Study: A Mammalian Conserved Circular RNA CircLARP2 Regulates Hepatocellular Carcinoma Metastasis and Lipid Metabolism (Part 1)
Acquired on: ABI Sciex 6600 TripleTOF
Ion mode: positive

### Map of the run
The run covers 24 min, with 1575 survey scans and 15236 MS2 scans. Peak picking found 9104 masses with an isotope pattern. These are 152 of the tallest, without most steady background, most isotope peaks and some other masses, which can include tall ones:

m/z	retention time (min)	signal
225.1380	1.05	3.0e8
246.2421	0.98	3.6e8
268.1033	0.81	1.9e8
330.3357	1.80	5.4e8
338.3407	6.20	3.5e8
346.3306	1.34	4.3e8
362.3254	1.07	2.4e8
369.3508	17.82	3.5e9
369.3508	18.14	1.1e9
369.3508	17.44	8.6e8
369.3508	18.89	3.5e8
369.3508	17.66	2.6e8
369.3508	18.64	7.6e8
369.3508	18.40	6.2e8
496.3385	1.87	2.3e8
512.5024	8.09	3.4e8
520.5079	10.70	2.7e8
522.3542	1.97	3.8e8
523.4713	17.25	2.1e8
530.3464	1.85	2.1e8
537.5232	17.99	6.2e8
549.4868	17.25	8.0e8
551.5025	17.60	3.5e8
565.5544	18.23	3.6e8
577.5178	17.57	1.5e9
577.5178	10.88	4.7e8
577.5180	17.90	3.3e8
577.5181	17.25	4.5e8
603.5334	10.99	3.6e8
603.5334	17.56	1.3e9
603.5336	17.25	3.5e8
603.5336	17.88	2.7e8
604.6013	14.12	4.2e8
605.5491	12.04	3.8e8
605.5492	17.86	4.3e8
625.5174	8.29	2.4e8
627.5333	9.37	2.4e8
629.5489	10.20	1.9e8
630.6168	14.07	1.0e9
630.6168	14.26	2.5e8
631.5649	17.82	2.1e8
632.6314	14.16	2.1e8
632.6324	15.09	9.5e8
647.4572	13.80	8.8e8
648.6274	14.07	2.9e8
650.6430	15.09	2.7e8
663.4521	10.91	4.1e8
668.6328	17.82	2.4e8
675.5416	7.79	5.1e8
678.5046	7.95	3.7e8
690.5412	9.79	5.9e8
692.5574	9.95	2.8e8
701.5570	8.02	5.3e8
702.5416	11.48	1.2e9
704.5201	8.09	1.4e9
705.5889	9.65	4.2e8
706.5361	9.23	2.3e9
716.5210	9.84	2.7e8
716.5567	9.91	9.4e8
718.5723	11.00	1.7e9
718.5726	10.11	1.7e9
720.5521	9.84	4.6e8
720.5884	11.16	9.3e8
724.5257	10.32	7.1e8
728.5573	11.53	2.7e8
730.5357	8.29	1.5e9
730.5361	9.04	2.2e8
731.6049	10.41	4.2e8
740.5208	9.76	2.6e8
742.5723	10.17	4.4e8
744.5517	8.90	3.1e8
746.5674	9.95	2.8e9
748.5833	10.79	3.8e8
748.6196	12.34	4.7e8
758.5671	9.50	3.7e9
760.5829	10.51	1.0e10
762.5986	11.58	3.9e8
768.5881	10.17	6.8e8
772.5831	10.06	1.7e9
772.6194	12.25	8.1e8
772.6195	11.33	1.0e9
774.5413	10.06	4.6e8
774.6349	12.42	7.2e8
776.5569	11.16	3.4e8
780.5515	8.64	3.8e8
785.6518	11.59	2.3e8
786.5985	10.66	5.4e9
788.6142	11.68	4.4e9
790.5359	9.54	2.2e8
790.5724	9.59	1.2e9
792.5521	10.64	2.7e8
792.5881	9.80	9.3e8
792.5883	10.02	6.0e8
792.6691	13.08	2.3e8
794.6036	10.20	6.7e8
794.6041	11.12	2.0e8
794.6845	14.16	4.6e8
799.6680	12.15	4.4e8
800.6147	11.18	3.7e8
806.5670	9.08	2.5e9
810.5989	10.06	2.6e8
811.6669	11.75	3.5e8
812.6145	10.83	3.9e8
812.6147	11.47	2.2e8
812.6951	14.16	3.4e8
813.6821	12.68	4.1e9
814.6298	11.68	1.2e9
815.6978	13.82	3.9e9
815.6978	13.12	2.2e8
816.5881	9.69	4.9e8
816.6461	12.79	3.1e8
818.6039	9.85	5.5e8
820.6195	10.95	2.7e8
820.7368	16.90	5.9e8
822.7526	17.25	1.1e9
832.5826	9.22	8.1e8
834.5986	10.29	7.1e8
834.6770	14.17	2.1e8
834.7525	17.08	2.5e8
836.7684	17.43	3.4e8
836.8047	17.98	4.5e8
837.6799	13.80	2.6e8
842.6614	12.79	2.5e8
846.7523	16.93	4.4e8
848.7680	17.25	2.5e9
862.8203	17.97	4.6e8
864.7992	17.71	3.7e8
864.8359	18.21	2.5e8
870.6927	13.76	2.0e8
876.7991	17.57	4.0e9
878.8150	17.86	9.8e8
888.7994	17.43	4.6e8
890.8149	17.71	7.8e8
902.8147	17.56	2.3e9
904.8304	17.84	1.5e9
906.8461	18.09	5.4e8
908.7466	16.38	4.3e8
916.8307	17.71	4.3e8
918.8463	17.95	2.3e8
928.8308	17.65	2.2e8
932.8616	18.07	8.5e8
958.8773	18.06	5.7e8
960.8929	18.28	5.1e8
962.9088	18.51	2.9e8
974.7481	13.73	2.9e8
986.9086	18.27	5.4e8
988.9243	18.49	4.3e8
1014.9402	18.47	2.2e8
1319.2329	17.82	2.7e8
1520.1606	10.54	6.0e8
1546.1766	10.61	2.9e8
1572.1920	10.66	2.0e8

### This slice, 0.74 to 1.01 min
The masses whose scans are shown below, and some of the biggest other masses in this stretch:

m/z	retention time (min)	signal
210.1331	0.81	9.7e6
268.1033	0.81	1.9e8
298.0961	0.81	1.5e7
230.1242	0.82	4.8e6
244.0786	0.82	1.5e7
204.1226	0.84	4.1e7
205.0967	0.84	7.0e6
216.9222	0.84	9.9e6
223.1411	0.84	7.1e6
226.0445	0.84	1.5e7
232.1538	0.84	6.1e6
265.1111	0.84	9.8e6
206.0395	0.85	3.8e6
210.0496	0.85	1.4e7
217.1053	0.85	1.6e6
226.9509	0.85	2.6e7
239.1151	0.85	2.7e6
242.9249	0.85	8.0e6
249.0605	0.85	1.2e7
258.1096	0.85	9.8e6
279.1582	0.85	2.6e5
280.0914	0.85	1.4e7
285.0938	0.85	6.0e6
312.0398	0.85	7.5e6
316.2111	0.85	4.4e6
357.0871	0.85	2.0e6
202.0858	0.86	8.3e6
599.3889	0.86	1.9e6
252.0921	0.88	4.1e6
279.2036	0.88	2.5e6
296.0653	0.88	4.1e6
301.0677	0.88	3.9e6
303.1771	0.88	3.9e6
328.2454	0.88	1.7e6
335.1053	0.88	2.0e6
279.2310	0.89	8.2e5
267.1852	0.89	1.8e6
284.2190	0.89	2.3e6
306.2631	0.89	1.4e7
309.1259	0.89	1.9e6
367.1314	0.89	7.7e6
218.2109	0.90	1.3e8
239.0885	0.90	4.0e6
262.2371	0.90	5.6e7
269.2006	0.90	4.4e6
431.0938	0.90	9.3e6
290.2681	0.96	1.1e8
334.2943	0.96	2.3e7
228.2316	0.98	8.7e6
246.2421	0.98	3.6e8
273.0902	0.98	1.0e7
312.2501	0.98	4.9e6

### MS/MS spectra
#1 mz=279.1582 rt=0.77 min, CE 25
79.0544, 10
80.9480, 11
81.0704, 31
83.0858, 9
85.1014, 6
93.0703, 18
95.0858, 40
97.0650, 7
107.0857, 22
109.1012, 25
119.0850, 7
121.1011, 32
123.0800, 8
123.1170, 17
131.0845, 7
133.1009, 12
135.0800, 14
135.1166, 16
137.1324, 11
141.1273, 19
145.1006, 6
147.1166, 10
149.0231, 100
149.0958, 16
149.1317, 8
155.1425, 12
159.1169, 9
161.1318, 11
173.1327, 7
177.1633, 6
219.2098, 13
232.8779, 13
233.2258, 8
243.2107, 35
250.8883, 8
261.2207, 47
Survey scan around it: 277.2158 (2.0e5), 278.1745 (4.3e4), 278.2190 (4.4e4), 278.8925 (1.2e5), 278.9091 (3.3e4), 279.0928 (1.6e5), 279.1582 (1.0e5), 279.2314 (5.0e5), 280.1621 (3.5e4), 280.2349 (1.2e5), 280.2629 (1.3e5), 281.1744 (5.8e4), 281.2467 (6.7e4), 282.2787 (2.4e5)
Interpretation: C16H23O4+; most likely C16H22O4 as [M+H]+. No structure assigned. (p = 1.00).
Ranked candidates for C16H22O4 [M+H]+: Dibutyl phthalate, CCCCOC(=O)c1ccccc1C(=O)OCCCC: 0.20; Octyl hydrogen phthalate, CCCCCCCCOC(=O)c1ccccc1C(=O)O: 0.04; MEHP, CCCCC(CC)COC(=O)c1ccccc1C(=O)O: 0.04; Diisobutyl phthalate, CC(C)COC(=O)c1ccccc1C(=O)OCC(C)C: 0.03; none of these: 0.69
Peak assignments: 177.1633: C13H21+ (C3H2O4 lost); 173.1327: C13H17+ (C3H6O4 lost); 161.1318: C12H17+ (C4H6O4 lost); 159.1169: C12H15+ (C4H8O4 lost); 155.1425: C10H19O+ (C6H4O3 lost); 149.1317: C11H17+ (C5H6O4 lost); 149.0958: C10H13O+ (C6H10O3 lost); 149.0231: C8H5O3+ (C8H18O lost); 147.1166: C11H15+ (C5H8O4 lost); 145.1006: C11H13+ (C5H10O4 lost); 141.1273: C9H17O+ (C7H6O3 lost); 137.1324: C10H17+ (C6H6O4 lost); 135.1166: C10H15+ (C6H8O4 lost); 135.0800: C9H11O+ (C7H12O3 lost); 133.1009: C10H13+ (C6H10O4 lost); 123.1170: C9H15+ (C7H8O4 lost); 123.0800: C8H11O+ (C8H12O3 lost); 121.1011: C9H13+ (C7H10O4 lost); 119.0850: C9H11+ (C7H12O4 lost); 109.1012: C8H13+ (C8H10O4 lost); 107.0857: C8H11+ (C8H12O4 lost); 97.0650: C6H9O+ (C10H14O3 lost); 95.0858: C7H11+ (C9H12O4 lost); 93.0703: C7H9+ (C9H14O4 lost); 85.1014: C6H13+ (C10H10O4 lost); 83.0858: C6H11+ (C10H12O4 lost); 81.0704: C6H9+ (C10H14O4 lost); 79.0544: C6H7+

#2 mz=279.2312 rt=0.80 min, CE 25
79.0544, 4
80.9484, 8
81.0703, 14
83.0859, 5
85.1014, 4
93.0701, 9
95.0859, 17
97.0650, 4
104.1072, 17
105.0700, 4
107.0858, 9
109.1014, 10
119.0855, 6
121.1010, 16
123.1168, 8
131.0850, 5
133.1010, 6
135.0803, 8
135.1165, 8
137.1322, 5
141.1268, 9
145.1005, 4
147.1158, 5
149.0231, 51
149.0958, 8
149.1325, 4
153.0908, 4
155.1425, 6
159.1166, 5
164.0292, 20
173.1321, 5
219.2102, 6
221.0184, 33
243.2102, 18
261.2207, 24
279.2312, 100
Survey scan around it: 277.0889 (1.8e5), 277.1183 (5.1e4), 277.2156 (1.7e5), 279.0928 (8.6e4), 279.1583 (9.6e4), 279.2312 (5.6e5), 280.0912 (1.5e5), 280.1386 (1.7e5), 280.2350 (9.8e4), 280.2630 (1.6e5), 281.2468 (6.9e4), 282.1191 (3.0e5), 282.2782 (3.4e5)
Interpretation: Composition C18H31O2+; not identified further. (p = 1.00).
Peak assignments: 279.2312: C18H31O2+ (precursor); 261.2207: C18H29O+ (H2O lost); 243.2102: C18H27+ (2 H2O lost); 219.2102: C16H27+ (C2H4O2 lost); 155.1425: C10H19O+ (C8H12O lost); 153.0908: C9H13O2+ (C9H18 lost); 149.1325: C11H17+ (C7H14O2 lost); 149.0958: C10H13O+ (C8H18O lost); 145.1005: C11H13+; 141.1268: C9H17O+ (C9H14O lost); 137.1322: C10H17+ (C8H14O2 lost); 135.1165: C10H15+ (C8H16O2 lost); 135.0803: C9H11O+ (C9H20O lost); 133.1010: C10H13+ (C8H18O2 lost); 131.0850: C10H11+; 123.1168: C9H15+ (C9H16O2 lost); 121.1010: C9H13+ (C9H18O2 lost); 119.0855: C9H11+ (C9H20O2 lost); 109.1014: C8H13+ (C10H18O2 lost); 107.0858: C8H11+ (C10H20O2 lost); 105.0700: C8H9+ (C10H22O2 lost); 97.0650: C6H9O+ (C12H22O lost); 95.0859: C7H11+ (C11H20O2 lost); 93.0701: C7H9+ (C11H22O2 lost); 85.1014: C6H13+ (C12H18O2 lost); 83.0859: C6H11+ (C12H20O2 lost); 81.0703: C6H9+ (C12H22O2 lost); 79.0544: C6H7+

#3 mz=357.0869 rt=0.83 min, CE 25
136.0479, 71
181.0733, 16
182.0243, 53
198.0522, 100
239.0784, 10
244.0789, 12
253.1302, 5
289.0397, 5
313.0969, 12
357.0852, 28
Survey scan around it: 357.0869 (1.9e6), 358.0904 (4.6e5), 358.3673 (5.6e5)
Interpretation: Penicillin G, CC1(C)SC2C(NC(=O)Cc3ccccc3)C(=O)N2C1C(=O)O or a close isomer (C16H18N2O4S, [M+Na]+). (p = 0.92).
Ranked candidates for C16H18N2O4S [M+Na]+: Penicillin G, CC1(C)SC2C(NC(=O)Cc3ccccc3)C(=O)N2C1C(=O)O: 0.46; benzylpenillic acid, CC1(C)SC2C(C(=O)O)N=C(Cc3ccccc3)N2C1C(=O)O: 0.04; COC1(N=Cc2ccccc2)C(=O)N2C(C(=O)O)C(C)(C)SC21: 0.03; none of these: 0.47
Peak assignments: 357.0852: C16H18N2NaO4S+ (precursor); 244.0789: C14H14NOS+ (C2H4NNaO3 lost); 239.0784: C12H12N2NaO2+ (C4H6O2S lost); 198.0522: C10H9NNaO2+ (C6H9NO2S lost); 181.0733: C10H10N2Na+ (C6H8O4S lost)

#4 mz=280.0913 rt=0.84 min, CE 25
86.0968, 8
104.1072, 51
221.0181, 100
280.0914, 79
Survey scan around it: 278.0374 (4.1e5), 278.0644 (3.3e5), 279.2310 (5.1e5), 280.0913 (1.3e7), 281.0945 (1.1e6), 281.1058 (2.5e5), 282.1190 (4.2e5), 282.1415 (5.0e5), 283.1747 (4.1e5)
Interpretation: C8H20NO6P, seen as [M+Na]+; assigned to Glycero-3-phosphocholine, C[N+](C)(C)CCOP(=O)([O-])OCC(O)CO. (p = 0.98). Likely class: Glycerophospholipids.
Ranked candidates for C8H20NO6P [M+Na]+: Glycero-3-phosphocholine, C[N+](C)(C)CCOP(=O)([O-])OCC(O)CO: 0.98; none of these: 0.02
Peak assignments: 280.0914: C8H20NNaO6P+ (precursor); 221.0181: C5H11NaO6P+ (*CCOP(=O)([O-])OCC(O)CO); 104.1072: C5H14NO+ choline; 86.0968: C5H12N+ (C3H8NaO6P lost)

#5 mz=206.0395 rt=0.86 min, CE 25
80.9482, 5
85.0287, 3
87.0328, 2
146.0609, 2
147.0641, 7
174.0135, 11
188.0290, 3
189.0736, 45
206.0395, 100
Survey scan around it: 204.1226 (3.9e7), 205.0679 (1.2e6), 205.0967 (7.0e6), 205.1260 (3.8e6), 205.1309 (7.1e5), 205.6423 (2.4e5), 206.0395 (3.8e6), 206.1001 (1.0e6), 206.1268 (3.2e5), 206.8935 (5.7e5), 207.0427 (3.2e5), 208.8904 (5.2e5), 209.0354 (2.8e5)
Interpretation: Losses from the precursor: CH4O to 174.0135.

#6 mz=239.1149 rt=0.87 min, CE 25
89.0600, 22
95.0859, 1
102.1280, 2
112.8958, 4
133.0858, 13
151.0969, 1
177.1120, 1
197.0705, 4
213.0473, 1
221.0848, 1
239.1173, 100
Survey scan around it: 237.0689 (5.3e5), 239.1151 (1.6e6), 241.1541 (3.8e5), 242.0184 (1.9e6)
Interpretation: By mass alone: 151.0969 C6H15O4+, 133.0858 C6H13O3+, 102.1280 C6H16N+, 95.0859 C7H11+, 89.0600 C4H9O2+.

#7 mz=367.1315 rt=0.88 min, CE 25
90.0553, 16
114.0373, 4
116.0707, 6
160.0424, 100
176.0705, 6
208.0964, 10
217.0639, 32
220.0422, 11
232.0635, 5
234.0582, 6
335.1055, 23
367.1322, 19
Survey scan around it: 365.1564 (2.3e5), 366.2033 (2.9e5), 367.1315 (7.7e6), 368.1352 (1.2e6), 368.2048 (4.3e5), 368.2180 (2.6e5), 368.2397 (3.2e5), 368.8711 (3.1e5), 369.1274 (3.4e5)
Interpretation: Likely COC(=O)C(NC(=O)Cc1ccccc1)C1NC(C(=O)O)C(C)(C)S1 (C17H22N2O5S, [M+H]+). (p = 0.72). Likely class: Carboxylic acids and derivatives.
Ranked candidates for C17H22N2O5S [M+H]+: COC(=O)C(NC(=O)Cc1ccccc1)C1NC(C(=O)O)C(C)(C)S1: 0.72; none of these: 0.28
Peak assignments: 367.1322: C17H23N2O5S+ (precursor); 335.1055: C16H19N2O4S+ (CH4O lost); 234.0582: C12H12NO2S+ (C5H11NO3 lost); 232.0635: C9H14NO4S+ (*C(C(=O)OC)C1NC(C(=O)O)C(C)(C)S1); 220.0422: C11H10NO2S+ (C6H13NO3 lost); 217.0639: C8H13N2O3S+ (C9H10O2 lost); 208.0964: C11H14NO3+ (*C(NC(=O)Cc1ccccc1)C(=O)OC); 176.0705: C10H10NO2+ (C7H13NO3S lost); 160.0424: C6H10NO2S+ (*C1NC(C(=O)O)C(C)(C)S1); 116.0707: C5H10NO2+; 114.0373: C5H8NS+; 90.0553: C3H8NO2+

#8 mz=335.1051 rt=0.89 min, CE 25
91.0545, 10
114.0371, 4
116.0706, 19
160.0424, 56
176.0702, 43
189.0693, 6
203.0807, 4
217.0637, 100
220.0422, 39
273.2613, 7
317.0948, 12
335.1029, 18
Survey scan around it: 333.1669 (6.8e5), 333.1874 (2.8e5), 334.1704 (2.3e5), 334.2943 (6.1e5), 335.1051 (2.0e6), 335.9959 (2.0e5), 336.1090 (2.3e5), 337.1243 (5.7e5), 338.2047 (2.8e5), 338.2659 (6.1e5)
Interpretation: Comes out with scan 3, and the two masses fit one molecule, C16H18N2O4S, as [M+Na]+ there and [M+H]+ here. Neutral formula C16H18N2O4S ([M+H]+); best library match Penicillin G, SMILES CC1(C)SC2C(N=C(O)Cc3ccccc3)C(=O)N2C1C(=O)O.
Peak assignments: 335.1029: C16H19N2O4S+ (precursor); 317.0948: C16H17N2O3S+ (H2O lost); 220.0422: C11H10NO2S+ (C5H9NO2 lost); 217.0637: C8H13N2O3S+ (C8H6O lost); 176.0702: C10H10NO2+ (C6H9NO2S lost); 160.0424: C6H10NO2S+ (C10H9NO2 lost); 116.0706: C5H10NO2+; 114.0371: C5H8NS+; 91.0545: C7H7+ benzyl/tropylium

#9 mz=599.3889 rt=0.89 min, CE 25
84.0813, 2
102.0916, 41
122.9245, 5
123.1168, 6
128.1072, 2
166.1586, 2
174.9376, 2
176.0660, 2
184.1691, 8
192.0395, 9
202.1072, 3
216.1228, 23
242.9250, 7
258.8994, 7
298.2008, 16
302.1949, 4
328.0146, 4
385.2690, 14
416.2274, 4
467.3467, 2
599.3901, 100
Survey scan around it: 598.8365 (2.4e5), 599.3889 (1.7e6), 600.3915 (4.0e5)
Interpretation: By mass alone: 128.1072 C7H14NO+, 123.1168 C9H15+, 102.0916 C5H12NO+, 84.0813 C5H10N+.

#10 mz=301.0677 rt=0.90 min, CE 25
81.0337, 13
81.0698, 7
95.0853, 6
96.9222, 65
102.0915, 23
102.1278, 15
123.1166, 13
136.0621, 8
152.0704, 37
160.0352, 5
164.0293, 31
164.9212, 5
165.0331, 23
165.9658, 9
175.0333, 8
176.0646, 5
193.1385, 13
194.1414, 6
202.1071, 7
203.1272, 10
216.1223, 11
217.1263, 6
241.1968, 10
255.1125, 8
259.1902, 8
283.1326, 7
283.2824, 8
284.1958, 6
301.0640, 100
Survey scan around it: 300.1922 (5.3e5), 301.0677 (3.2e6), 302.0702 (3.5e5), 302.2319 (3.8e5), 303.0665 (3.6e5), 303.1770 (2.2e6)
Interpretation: By mass alone: 152.0704 C8H10NO2+, 136.0621 C5H6N5+, 95.0853 C7H11+, 81.0698 C6H9+, 81.0337 C5H5O+.

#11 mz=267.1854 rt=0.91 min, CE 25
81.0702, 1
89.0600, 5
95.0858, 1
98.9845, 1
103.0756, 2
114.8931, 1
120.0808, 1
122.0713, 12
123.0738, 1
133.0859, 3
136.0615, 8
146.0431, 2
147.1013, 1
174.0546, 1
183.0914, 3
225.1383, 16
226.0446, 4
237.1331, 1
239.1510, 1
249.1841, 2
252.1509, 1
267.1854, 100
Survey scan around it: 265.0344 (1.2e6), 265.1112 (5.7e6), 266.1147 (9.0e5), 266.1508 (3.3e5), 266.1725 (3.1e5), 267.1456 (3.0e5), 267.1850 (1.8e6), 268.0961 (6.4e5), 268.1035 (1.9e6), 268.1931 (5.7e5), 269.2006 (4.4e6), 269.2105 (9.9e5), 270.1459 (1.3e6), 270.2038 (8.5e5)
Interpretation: Losses from the precursor: C3H6 to 225.1383. By mass alone: 103.0756 C5H11O2+, 95.0858 C7H11+, 89.0600 C4H9O2+.

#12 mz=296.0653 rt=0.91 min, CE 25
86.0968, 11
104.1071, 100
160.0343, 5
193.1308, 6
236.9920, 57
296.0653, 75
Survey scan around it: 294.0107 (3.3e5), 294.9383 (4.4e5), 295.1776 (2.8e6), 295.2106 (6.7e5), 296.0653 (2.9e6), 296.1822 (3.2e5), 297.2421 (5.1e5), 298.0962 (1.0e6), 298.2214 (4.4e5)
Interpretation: C8H20NO6P, seen as [M+K]+; assigned to Glycero-3-phosphocholine, C[N+](C)(C)CCOP(=O)([O-])OCC(O)CO. (p = 0.94).
Ranked candidates for C8H20NO6P [M+K]+: Glycero-3-phosphocholine, C[N+](C)(C)CCOP(=O)([O-])OCC(O)CO: 0.94; none of these: 0.06
Peak assignments: 296.0653: C8H20KNO6P+ (precursor); 236.9920: C5H11KO6P+ (*CCOP(=O)([O-])OCC(O)CO); 104.1071: C5H14NO+ choline; 86.0968: C5H12N+

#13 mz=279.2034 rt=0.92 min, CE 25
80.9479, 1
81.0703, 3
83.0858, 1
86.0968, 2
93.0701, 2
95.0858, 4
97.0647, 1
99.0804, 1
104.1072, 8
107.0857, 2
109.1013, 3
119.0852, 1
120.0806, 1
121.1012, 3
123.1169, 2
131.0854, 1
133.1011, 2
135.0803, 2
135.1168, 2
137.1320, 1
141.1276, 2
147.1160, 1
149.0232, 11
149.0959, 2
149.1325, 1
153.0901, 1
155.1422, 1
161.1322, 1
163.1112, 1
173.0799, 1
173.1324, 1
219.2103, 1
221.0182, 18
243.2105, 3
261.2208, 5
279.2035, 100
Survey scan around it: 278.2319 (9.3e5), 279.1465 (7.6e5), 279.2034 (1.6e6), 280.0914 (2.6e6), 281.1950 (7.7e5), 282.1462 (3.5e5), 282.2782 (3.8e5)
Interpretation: By mass alone: 141.1276 C9H17O+, 123.1169 C9H15+, 109.1013 C8H13+, 104.1072 C5H14NO+, 99.0804 C6H11O+, 97.0647 C6H9O+, 95.0858 C7H11+, 86.0968 C5H12N+, 81.0703 C6H9+.

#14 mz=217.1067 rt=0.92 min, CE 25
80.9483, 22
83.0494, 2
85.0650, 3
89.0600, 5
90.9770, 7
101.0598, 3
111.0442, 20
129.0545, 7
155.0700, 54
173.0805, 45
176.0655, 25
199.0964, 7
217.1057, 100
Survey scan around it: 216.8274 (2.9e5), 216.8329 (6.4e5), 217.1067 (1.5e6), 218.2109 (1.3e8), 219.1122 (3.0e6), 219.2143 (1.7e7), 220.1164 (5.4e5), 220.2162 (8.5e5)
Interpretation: Losses from the precursor: H2O to 199.0964. By mass alone: 155.0700 C8H11O3+, 129.0545 C6H9O3+, 111.0442 C6H7O2+, 101.0598 C5H9O2+, 89.0600 C4H9O2+.

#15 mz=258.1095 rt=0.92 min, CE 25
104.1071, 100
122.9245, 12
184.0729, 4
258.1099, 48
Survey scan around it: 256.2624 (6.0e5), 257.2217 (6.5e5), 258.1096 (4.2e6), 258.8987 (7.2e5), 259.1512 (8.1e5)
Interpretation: Elutes with scan 4, and the two masses fit one molecule, C8H20NO6P, as [M+Na]+ there and [M+H]+ here. Without that clue: By mass alone: 104.1071 C5H14NO+. Formula candidates: C8H21NO6P+, score 0.44. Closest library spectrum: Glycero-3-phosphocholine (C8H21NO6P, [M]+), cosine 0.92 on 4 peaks; too weak to name it.

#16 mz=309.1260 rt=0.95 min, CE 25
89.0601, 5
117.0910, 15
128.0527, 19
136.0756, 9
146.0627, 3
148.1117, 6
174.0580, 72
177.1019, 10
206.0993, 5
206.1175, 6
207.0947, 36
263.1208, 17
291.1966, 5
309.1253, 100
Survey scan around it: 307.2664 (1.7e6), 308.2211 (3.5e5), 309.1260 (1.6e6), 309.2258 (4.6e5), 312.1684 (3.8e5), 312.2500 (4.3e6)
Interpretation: Likely benzylpenilloic acid, CC1(C)SC(CNC(=O)Cc2ccccc2)NC1C(=O)O (C15H20N2O3S, [M+H]+). (p = 0.72). Likely class: Carboxylic acids and derivatives.
Ranked candidates for C15H20N2O3S [M+H]+: benzylpenilloic acid, CC1(C)SC(CNC(=O)Cc2ccccc2)NC1C(=O)O: 0.72; none of these: 0.28
Peak assignments: 309.1253: C15H21N2O3S+ (precursor); 263.1208: C14H19N2OS+ (CH2O2 lost); 207.0947: C11H15N2S+ (C4H6O3 lost); 206.1175: C12H16NO2+ (C3H5NOS lost); 206.0993: C12H16NS+ (C3H5NO3 lost); 177.1019: C10H13N2O+ (C5H8O2S lost); 174.0580: C7H12NO2S+ (*CC1NC(C(=O)O)C(C)(C)S1); 148.1117: C10H14N+ (C5H7NO3S lost); 146.0627: C6H12NOS+ (C9H9NO2 lost); 136.0756: C8H10NO+ (*NC(=O)Cc1ccccc1); 128.0527: C6H10NS+ (C9H11NO3 lost); 117.0910: C6H13O2+ (C9H8N2OS lost)

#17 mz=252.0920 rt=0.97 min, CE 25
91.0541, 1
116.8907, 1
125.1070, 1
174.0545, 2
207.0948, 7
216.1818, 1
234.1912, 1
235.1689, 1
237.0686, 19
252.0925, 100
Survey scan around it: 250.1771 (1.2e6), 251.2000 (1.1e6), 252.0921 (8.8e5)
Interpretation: By mass alone: 125.1070 C7H13N2+.

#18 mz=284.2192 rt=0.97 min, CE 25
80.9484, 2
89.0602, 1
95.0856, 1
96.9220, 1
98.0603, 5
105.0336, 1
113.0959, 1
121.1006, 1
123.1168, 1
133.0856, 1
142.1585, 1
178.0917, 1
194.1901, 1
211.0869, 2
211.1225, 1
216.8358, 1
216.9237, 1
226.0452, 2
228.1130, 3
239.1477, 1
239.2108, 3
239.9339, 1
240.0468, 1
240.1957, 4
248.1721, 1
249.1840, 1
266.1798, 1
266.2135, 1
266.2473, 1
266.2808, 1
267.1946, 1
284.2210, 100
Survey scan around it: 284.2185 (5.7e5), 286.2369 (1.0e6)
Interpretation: Composition C14H31NNaO3+; not identified further. This ion alone may not settle the call.

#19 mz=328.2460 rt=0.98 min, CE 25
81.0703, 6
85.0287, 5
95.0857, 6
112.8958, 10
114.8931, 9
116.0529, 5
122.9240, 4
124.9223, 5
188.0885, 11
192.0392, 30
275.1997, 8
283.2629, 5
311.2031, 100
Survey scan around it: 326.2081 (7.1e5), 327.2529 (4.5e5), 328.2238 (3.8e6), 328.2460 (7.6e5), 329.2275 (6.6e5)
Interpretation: By mass alone: 95.0857 C7H11+, 85.0287 C4H5O2+, 81.0703 C6H9+. The spectrum may be mixed.

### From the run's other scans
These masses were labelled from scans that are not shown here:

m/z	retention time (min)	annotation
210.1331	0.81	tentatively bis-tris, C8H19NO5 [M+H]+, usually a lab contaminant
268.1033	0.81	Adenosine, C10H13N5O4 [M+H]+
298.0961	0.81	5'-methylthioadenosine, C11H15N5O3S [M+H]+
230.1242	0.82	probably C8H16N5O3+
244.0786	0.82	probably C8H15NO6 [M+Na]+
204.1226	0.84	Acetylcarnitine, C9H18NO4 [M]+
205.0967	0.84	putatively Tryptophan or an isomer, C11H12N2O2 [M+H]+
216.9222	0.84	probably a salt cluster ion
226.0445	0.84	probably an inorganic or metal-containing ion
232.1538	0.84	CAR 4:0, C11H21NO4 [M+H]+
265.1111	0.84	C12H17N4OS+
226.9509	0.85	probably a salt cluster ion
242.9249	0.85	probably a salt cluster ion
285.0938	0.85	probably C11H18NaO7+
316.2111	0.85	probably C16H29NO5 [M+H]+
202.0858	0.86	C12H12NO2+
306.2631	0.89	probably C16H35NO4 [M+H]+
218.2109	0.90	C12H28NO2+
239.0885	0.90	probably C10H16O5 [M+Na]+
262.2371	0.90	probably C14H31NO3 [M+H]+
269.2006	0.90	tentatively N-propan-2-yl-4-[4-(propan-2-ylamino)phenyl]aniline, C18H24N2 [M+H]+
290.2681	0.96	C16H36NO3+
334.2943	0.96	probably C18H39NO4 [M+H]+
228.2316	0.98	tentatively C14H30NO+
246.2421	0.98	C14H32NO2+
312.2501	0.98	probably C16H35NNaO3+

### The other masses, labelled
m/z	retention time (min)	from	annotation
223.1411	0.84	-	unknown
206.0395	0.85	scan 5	unknown
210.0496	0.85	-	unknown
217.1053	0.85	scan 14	unknown
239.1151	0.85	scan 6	unknown
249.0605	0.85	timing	probably [M+2Na-H]+ of the molecule that gives 205.0967 (putatively Tryptophan or an isomer)
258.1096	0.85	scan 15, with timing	probably [M+H]+ of the molecule that gives 280.0914 (Glycero-3-phosphocholine)
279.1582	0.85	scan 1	probably C16H22O4 [M+H]+
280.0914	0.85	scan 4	Glycero-3-phosphocholine, C8H20NO6P [M+Na]+
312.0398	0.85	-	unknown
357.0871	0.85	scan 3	Penicillin G or an isomer, C16H18N2O4S [M+Na]+
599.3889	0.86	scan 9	unknown
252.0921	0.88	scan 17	unknown
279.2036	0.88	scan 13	unknown
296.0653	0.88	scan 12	Glycero-3-phosphocholine, C8H20NO6P [M+K]+
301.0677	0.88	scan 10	unknown
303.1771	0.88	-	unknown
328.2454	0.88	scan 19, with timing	probably [M+Na]+ of the molecule that gives 306.2631 (C16H35NO4)
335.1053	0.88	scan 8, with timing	putatively Penicillin G, C16H18N2O4S [M+H]+, though it may just be an in-source fragment of the molecule that gives 367.1314 (C17H22N2O5S)
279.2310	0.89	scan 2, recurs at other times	C18H31O2+ (perhaps background, or a peak's tail)
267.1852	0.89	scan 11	unknown
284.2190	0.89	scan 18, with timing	probably [M+Na]+ of the molecule that gives 262.2371 (C14H31NO3)
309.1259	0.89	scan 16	likely benzylpenilloic acid, C15H20N2O3S [M+H]+
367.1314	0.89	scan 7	likely COC(=O)C(NC(=O)Cc1ccccc1)C1NC(C(=O)O)C(C)(C)S1, C17H22N2O5S [M+H]+
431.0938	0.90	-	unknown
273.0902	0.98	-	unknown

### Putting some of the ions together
- At 0.84 min, 2 masses probably come from one molecule, putatively Tryptophan or an isomer (C11H12N2O2): 205.0967 [M+H]+ and 249.0605 [M+2Na-H]+.
- At 0.85 min, 2 masses probably come from one molecule, Glycero-3-phosphocholine (C8H20NO6P): 280.0914 [M+Na]+ and 258.1096 [M+H]+.
- At 0.89 min, 2 masses probably come from one molecule, C16H35NO4: 306.2631 [M+H]+ and 328.2454 [M+Na]+.
- At 0.90 min, 2 masses probably come from one molecule, C14H31NO3: 262.2371 [M+H]+ and 284.2190 [M+Na]+.